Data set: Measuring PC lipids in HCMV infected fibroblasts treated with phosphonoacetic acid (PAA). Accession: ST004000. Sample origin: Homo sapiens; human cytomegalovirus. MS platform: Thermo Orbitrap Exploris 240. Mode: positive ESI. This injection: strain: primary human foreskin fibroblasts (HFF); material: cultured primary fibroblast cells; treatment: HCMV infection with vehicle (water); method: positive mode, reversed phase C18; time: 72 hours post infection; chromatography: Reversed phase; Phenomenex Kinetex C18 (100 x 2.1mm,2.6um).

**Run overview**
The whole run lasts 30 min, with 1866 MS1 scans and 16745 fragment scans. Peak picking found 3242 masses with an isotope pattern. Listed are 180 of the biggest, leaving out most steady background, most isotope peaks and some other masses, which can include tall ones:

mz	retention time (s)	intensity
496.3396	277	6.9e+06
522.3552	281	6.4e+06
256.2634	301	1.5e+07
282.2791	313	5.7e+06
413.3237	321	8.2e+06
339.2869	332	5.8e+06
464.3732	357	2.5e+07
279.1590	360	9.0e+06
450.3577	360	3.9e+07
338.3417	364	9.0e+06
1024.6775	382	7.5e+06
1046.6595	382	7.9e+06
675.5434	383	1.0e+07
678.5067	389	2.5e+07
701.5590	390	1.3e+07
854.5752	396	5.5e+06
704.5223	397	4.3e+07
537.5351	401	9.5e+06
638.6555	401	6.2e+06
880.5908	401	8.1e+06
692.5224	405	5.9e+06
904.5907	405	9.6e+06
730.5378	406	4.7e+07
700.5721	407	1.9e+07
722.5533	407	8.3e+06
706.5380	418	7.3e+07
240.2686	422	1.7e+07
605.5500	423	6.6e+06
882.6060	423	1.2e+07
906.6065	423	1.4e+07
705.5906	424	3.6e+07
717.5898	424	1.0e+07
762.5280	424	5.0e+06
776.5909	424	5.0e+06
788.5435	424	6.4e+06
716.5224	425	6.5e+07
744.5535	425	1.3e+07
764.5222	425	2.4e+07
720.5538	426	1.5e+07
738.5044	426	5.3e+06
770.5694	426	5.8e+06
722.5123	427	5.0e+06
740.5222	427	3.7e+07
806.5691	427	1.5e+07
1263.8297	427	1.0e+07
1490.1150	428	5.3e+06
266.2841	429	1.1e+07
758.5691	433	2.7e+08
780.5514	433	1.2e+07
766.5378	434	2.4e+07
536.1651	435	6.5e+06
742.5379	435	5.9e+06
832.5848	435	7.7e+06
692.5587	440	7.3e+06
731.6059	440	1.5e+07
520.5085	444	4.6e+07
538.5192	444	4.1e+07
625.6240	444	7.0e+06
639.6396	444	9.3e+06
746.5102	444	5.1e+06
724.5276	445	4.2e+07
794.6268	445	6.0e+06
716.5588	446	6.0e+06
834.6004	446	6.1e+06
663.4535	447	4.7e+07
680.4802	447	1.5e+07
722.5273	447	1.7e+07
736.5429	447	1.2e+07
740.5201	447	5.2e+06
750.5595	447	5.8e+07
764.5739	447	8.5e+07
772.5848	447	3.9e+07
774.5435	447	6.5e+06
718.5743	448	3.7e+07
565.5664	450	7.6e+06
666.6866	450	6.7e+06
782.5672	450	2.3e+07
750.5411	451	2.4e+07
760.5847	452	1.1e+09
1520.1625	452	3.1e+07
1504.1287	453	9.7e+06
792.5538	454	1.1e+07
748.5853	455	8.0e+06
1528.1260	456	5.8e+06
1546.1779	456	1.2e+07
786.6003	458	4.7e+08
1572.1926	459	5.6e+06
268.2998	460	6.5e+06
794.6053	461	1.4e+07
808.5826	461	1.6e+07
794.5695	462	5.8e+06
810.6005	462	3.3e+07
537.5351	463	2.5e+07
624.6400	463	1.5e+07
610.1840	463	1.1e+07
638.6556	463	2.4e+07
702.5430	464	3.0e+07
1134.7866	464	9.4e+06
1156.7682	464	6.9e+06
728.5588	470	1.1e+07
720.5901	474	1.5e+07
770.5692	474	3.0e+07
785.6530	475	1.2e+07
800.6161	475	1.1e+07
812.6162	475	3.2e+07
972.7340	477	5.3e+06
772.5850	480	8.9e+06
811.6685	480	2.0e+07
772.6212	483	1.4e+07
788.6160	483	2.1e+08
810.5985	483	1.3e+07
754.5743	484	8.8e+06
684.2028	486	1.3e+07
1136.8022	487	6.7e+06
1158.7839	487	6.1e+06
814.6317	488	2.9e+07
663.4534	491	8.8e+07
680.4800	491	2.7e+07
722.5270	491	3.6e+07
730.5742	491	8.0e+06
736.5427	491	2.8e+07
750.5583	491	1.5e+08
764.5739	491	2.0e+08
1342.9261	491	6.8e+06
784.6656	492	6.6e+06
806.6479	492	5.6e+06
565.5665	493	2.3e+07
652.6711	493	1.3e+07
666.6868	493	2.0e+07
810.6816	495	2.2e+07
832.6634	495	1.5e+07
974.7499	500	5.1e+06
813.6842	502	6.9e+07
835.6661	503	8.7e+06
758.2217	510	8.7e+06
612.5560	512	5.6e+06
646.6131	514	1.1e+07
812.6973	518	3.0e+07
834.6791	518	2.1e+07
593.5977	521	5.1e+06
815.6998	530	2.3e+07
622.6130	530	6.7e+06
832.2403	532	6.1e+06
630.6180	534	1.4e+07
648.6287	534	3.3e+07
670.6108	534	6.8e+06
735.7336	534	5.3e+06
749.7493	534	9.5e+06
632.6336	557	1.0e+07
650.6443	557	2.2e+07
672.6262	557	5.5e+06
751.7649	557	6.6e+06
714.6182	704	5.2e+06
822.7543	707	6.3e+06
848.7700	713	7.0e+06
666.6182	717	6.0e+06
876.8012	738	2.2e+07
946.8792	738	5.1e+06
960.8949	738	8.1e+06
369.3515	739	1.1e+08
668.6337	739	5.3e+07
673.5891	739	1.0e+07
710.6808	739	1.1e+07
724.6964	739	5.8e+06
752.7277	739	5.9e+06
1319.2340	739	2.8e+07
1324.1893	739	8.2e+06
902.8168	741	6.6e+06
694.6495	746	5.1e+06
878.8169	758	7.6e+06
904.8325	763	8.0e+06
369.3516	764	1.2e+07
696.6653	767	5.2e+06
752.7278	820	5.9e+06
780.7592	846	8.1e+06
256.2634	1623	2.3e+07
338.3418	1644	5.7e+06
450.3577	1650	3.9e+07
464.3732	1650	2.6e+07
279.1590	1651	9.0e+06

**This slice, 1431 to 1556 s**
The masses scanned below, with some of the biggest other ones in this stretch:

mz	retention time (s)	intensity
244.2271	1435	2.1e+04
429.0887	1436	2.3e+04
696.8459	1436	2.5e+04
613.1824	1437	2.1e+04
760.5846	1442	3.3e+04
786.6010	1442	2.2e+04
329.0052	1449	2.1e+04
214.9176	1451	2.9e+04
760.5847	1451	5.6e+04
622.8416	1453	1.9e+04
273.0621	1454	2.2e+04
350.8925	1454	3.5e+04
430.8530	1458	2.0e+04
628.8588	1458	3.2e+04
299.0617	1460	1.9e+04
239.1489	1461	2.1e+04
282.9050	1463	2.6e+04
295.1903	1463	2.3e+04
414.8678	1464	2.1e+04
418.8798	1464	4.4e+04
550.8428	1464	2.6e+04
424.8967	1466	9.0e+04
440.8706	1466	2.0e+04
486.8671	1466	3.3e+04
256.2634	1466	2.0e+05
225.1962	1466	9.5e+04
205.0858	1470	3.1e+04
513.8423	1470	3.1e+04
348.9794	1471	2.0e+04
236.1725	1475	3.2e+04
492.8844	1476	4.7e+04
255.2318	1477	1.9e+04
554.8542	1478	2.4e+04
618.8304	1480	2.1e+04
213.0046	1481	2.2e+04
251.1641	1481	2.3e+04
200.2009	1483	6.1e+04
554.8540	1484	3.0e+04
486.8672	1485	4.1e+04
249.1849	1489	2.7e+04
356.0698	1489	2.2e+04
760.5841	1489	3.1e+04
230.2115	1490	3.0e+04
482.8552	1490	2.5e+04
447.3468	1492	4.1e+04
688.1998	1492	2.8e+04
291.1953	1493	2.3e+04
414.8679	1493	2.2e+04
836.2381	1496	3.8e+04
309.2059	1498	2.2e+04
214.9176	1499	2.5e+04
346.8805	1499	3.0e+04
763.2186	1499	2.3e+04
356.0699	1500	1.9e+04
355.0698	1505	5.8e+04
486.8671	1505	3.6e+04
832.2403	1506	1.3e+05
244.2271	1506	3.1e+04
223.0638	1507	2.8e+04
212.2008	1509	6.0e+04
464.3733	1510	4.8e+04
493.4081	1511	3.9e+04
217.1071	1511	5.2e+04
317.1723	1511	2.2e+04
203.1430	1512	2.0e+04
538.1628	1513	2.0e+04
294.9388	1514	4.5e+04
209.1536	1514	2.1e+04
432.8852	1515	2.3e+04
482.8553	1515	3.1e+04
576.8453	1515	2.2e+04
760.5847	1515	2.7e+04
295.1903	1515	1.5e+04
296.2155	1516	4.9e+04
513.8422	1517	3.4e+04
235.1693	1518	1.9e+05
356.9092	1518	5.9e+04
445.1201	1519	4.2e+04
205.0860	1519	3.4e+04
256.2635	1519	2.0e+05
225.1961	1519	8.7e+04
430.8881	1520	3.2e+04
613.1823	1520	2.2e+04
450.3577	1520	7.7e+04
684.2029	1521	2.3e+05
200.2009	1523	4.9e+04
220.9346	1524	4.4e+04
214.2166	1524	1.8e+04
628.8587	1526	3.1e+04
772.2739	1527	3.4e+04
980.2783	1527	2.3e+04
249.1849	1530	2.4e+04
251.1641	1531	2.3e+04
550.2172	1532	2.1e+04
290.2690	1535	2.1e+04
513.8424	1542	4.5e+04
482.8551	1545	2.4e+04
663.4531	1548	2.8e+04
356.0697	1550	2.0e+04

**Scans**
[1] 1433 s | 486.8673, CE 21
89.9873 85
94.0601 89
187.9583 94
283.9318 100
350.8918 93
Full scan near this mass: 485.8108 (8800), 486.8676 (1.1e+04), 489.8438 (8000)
Reads as inorganic or metal-containing ion. Confidence 0.65.

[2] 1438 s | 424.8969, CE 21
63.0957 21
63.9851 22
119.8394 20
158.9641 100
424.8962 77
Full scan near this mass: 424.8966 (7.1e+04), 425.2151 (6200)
Reads as inorganic or metal-containing ion. Confidence 0.65.

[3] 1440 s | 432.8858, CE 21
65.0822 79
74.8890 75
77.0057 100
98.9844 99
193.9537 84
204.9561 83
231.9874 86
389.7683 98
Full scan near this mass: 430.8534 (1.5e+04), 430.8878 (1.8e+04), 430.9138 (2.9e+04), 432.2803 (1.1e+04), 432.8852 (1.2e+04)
Reads as inorganic or metal-containing ion. Confidence 0.65.

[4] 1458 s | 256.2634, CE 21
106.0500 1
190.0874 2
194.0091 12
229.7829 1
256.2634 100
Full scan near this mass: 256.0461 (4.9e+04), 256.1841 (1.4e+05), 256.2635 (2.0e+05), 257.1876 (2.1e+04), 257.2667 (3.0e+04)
Best ion formula, uncertain: C16H34NO+.

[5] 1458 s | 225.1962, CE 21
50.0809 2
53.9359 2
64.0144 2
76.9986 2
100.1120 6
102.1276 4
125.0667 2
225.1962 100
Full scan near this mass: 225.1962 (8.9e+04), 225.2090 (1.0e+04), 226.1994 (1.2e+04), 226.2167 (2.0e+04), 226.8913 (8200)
[M+H]+ of C13H24N2O; best candidate, uncertain: Dicyclohexylurea, O=C(NC1CCCCC1)NC1CCCCC1. Confidence 0.53.
Annotated peaks:
- 225.1962: C13H25N2O+ precursor
- 102.1276: C6H16N+
- 100.1120: C6H14N+
Chance of each structure for C13H24N2O [M+H]+:
- 0.53 Dicyclohexylurea, O=C(NC1CCCCC1)NC1CCCCC1
- 0.47 not listed

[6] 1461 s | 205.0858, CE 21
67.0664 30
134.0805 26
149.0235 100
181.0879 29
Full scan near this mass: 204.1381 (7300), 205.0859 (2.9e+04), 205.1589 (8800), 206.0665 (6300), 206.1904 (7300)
Best ion formula, uncertain: C12H13O3+. Confidence 0.68.
Annotated peaks:
- 149.0235: C8H5O3+ (loss of C4H8)

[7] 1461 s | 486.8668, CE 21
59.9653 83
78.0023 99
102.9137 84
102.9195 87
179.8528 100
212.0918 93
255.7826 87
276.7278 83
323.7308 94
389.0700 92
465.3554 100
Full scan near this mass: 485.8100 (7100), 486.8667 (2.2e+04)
Reads as inorganic or metal-containing ion. Confidence 0.65.

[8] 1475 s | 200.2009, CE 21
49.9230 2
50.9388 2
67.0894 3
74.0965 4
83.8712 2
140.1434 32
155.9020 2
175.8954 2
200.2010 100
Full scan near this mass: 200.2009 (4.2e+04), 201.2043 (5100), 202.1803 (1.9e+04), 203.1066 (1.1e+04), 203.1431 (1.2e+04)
Ion C12H26NO+, likely [M+H]+ of C12H25NO; structure open. A better scan would help confirm this. Confidence 0.76.
Annotated peaks:
- 200.2010: C12H26NO+ precursor
- 140.1434: C9H18N+ (loss of C3H8O)
- 74.0965: C4H12N+

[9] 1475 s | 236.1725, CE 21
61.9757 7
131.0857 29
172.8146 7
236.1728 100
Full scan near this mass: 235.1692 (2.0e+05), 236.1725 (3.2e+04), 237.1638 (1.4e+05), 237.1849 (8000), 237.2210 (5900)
Best ion formula, uncertain: C15H23O2+. What was isolated is the M+1 isotope of that ion. Confidence 0.71.

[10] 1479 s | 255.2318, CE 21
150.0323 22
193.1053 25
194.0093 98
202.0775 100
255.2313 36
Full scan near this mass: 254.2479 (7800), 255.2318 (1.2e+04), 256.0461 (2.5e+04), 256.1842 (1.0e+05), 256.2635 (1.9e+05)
Best ion formula, uncertain: C16H31O2+. Much of the strong signal is not assigned to this ion.

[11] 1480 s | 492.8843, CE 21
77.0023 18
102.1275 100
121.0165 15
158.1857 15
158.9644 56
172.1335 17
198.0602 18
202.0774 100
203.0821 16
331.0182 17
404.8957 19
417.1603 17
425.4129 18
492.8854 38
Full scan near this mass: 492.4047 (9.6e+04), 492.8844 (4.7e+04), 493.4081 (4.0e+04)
Unknown. The spectrum may be mixed.

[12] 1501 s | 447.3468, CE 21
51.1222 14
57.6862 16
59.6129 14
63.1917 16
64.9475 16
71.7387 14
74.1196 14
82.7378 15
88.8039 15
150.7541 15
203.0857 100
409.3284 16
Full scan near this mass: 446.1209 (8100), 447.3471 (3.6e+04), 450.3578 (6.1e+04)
Best ion formula, uncertain: C28H47O4+. Much of the strong signal is not assigned to this ion.

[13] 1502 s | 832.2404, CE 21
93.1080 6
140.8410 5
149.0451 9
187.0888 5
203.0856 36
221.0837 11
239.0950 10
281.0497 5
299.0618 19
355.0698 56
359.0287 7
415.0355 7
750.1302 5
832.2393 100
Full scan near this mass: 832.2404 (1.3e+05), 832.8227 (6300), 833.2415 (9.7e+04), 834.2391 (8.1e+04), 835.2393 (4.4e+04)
Reads as siloxane background ion. Confidence 0.95.

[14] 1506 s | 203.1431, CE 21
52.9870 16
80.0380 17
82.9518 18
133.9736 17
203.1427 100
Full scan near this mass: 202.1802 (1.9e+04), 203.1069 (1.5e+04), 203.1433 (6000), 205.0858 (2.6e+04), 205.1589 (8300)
Best ion formula, uncertain: C14H19O+. A better scan would help confirm this. The spectrum may be mixed.

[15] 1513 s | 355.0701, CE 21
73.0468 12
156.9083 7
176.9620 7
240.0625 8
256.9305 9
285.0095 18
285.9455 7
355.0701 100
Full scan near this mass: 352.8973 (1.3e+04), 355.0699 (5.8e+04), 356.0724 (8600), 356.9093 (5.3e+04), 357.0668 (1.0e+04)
Reads as siloxane background ion. A better scan would help confirm this. Confidence 0.93.

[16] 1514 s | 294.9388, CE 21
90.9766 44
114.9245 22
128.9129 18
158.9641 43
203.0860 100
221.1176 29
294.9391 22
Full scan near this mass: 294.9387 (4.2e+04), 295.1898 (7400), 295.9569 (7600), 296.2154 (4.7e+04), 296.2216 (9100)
Reads as salt cluster ion. Confidence 0.96.

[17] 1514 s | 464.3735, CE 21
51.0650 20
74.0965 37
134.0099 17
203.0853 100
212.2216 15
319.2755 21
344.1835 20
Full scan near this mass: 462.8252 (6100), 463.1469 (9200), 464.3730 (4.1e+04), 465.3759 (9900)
Best ion formula, uncertain: C28H50NO4+.

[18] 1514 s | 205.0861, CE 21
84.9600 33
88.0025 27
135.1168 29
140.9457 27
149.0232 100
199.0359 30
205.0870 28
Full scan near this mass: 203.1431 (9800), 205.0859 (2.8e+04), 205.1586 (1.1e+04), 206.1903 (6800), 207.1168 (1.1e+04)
The ion is C12H13O3+. A better scan would help confirm this.

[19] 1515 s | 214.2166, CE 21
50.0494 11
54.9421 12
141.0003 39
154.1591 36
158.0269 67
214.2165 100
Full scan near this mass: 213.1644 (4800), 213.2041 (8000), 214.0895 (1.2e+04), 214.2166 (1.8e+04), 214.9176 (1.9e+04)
Best ion formula, uncertain: C13H28NO+.

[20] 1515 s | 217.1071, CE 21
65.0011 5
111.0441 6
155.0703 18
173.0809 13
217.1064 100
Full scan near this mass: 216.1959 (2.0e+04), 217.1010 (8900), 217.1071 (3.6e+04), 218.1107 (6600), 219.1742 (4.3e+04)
Best ion formula, uncertain: C10H17O5+. A better scan would help confirm this. Confidence 0.82.
Annotated peaks:
- 217.1064: C10H17O5+ precursor
- 173.0809: C8H13O4+ (loss of C2H4O)
- 155.0703: C8H11O3+ (loss of C2H6O2)
- 111.0441: C6H7O2+
Chance of each structure for C10H16O5 [M+H]+:
- 0.10 Lactone G (AA-DEG), O=C1CCCCC(=O)OCCOCCO1
- 0.90 not listed

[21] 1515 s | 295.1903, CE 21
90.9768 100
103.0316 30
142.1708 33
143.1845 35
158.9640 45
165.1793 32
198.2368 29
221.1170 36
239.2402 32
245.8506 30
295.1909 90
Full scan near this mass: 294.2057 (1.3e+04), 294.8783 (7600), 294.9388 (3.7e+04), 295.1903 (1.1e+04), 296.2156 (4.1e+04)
The ion is C17H27O4+. Another ion of the same compound would help confirm this. Much of the strong signal is not assigned to this ion. The spectrum may be mixed.

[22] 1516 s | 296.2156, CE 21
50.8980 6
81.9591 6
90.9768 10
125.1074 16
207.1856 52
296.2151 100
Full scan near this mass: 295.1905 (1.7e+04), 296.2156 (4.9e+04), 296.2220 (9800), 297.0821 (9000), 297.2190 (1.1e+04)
Tentative formulas, best first: C16H30N3S+ 0.46.

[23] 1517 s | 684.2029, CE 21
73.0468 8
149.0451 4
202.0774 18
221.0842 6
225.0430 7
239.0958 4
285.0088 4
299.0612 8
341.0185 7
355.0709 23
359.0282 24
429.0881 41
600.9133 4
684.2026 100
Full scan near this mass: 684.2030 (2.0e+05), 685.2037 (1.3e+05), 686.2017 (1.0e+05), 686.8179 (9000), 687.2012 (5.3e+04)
Reads as siloxane background ion. Confidence 0.95.

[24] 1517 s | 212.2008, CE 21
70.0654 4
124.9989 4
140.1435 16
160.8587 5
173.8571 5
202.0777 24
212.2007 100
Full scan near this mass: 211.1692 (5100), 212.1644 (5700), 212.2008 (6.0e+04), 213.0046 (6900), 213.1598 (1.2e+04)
Best ion formula, uncertain: C13H26NO+.

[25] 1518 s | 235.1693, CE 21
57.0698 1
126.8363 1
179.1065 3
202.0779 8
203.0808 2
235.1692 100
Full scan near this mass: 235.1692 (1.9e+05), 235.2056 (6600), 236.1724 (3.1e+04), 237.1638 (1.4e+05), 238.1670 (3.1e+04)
Best ion formula, uncertain: C15H23O2+.

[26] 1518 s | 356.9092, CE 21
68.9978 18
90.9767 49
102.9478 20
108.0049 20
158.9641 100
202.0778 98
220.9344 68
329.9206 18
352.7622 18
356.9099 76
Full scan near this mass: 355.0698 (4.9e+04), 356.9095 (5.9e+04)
Reads as inorganic or metal-containing ion. Confidence 0.80.

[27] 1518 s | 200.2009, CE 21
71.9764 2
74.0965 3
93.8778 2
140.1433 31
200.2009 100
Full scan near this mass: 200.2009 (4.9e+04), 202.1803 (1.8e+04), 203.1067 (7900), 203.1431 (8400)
Ion C12H26NO+, likely [M+H]+ of C12H25NO; structure open. Confidence 0.89.
Annotated peaks:
- 200.2009: C12H26NO+ precursor
- 140.1433: C9H18N+ (loss of C3H8O)
- 74.0965: C4H12N+

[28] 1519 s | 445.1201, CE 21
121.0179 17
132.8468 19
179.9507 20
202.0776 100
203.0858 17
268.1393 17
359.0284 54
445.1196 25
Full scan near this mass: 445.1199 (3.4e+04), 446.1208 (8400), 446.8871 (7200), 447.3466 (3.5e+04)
Reads as siloxane background ion. A better scan would help confirm this. Confidence 0.93.

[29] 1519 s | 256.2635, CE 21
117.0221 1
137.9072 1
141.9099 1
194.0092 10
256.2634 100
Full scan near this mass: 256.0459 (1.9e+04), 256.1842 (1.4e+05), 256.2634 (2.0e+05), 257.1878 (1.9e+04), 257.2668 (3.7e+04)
Best ion formula, uncertain: C16H34NO+.

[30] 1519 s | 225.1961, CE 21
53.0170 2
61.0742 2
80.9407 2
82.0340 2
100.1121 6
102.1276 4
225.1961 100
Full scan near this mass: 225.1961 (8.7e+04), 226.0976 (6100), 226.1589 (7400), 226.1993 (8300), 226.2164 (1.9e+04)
[M+H]+ of C13H24N2O; best candidate, uncertain: Dicyclohexylurea, O=C(NC1CCCCC1)NC1CCCCC1. Confidence 0.52.
Annotated peaks:
- 225.1961: C13H25N2O+ precursor
- 102.1276: C6H16N+
- 100.1121: C6H14N+
Chance of each structure for C13H24N2O [M+H]+:
- 0.52 Dicyclohexylurea, O=C(NC1CCCCC1)NC1CCCCC1
- 0.48 not listed

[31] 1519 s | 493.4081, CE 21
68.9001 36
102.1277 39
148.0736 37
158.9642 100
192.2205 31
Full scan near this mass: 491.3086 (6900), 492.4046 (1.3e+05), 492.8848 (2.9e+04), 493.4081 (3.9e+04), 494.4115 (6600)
Best ion formula, uncertain: C30H54NO4+. What was isolated is the M+1 isotope of that ion.

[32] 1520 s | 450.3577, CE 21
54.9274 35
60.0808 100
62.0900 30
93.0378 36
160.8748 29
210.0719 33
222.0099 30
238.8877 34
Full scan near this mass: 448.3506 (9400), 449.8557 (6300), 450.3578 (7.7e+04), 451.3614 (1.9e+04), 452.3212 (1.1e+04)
Best ion formula, uncertain: C27H48NO4+. Much of the strong signal is not assigned to this ion.

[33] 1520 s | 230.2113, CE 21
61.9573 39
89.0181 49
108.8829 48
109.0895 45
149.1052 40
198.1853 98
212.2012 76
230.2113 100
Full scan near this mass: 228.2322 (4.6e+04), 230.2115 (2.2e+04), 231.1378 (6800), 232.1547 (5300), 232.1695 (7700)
Best ion formula, uncertain: C13H28NO2+. Confidence 0.74.
Annotated peaks:
- 230.2113: C13H28NO2+ precursor
- 212.2012: C13H26NO+ (loss of H2O)
- 198.1853: C12H24NO+ (loss of CH4O)

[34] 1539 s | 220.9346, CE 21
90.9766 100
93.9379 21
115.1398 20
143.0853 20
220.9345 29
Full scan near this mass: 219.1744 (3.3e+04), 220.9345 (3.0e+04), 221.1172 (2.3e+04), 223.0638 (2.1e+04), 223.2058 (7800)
Reads as inorganic or metal-containing ion. Confidence 0.65.

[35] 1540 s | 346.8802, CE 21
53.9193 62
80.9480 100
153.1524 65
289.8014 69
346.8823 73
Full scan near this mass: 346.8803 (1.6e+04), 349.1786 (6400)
Reads as inorganic or metal-containing ion. Confidence 0.65.

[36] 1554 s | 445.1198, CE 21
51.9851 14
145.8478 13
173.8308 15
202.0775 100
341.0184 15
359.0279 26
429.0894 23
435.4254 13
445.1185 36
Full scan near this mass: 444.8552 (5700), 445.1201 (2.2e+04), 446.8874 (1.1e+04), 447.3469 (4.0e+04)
Reads as siloxane background ion. A better scan would help confirm this. Confidence 0.93.

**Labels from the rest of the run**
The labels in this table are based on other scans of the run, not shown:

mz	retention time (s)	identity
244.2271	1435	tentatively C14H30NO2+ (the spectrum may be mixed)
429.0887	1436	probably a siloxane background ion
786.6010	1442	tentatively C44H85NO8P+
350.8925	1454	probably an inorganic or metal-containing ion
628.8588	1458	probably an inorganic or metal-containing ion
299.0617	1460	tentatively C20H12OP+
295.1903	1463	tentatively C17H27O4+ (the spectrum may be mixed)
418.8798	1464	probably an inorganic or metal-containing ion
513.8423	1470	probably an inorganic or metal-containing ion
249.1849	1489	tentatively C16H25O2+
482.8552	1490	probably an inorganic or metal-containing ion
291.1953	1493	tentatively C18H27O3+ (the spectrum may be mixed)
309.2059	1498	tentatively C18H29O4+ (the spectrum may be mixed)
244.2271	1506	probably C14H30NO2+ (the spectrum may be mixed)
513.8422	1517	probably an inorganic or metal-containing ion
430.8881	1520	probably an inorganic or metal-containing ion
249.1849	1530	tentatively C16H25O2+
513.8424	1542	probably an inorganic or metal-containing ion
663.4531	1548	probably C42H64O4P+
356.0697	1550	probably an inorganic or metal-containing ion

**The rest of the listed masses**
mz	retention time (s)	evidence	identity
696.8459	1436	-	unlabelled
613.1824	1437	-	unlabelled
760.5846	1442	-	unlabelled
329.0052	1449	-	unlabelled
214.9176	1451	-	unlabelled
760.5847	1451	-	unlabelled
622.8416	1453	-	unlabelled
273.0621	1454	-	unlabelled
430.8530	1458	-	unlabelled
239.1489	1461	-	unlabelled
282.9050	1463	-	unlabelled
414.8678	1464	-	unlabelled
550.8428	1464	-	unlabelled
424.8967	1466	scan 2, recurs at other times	probably an inorganic or metal-containing ion (perhaps background, or a peak's tail)
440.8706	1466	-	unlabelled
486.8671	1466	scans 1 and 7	probably an inorganic or metal-containing ion
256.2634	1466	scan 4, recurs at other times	tentatively C16H34NO+ (perhaps background, or a peak's tail)
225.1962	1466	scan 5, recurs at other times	tentatively Dicyclohexylurea, C13H24N2O [M+H]+, usually a lab contaminant (perhaps background, or a peak's tail)
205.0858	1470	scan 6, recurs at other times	tentatively C12H13O3+ (perhaps background, or a peak's tail)
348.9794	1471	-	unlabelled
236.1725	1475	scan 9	perhaps an isotope peak of C15H23O2+
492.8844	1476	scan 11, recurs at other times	unlabelled (perhaps background, or a peak's tail)
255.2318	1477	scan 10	tentatively C16H31O2+ (the spectrum may be mixed)
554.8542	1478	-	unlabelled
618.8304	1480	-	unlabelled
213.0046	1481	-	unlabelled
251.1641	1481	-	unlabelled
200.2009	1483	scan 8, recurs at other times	probably C12H25NO [M+H]+ (perhaps background, or a peak's tail)
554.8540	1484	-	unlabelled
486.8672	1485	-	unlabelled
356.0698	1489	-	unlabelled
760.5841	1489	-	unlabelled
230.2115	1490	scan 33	tentatively C13H28NO2+
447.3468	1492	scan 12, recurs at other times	tentatively C28H47O4+ (the spectrum may be mixed) (perhaps background, or a peak's tail)
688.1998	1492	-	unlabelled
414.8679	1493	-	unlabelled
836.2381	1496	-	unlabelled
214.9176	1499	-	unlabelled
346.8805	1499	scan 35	probably an inorganic or metal-containing ion
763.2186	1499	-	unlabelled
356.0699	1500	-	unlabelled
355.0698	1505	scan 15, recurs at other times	probably a siloxane background ion (perhaps background, or a peak's tail)
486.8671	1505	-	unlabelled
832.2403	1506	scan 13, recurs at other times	probably a siloxane background ion (perhaps background, or a peak's tail)
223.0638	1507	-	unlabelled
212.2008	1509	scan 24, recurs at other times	tentatively C13H26NO+ (perhaps background, or a peak's tail)
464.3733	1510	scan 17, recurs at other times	tentatively C28H50NO4+ (perhaps background, or a peak's tail)
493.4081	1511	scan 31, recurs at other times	perhaps an isotope peak of C30H54NO4+ (perhaps background, or a peak's tail)
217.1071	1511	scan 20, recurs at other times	tentatively C10H17O5+ (perhaps background, or a peak's tail)
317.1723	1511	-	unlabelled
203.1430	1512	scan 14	tentatively C14H19O+ (the spectrum may be mixed)
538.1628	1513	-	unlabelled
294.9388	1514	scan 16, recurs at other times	probably a salt cluster ion (perhaps background, or a peak's tail)
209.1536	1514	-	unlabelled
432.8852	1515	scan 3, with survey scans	probably an isotope peak of 430.8881
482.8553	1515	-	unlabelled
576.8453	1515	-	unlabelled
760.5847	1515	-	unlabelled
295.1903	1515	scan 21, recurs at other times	probably C17H27O4+ (the spectrum may be mixed) (perhaps background, or a peak's tail)
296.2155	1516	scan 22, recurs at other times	unlabelled (perhaps background, or a peak's tail)
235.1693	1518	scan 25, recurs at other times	tentatively C15H23O2+ (perhaps background, or a peak's tail)
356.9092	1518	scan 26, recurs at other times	probably an inorganic or metal-containing ion (perhaps background, or a peak's tail)
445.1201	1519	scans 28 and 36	probably a siloxane background ion
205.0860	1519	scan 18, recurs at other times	probably C12H13O3+ (perhaps background, or a peak's tail)
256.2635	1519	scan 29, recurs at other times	tentatively C16H34NO+ (perhaps background, or a peak's tail)
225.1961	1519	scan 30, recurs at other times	tentatively Dicyclohexylurea, C13H24N2O [M+H]+, usually a lab contaminant (perhaps background, or a peak's tail)
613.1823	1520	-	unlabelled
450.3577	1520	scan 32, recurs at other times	tentatively C27H48NO4+ (the spectrum may be mixed) (perhaps background, or a peak's tail)
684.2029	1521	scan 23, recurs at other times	probably a siloxane background ion (perhaps background, or a peak's tail)
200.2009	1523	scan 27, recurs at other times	probably C12H25NO [M+H]+ (perhaps background, or a peak's tail)
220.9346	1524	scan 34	probably an inorganic or metal-containing ion
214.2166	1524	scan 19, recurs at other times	tentatively C13H28NO+ (perhaps background, or a peak's tail)
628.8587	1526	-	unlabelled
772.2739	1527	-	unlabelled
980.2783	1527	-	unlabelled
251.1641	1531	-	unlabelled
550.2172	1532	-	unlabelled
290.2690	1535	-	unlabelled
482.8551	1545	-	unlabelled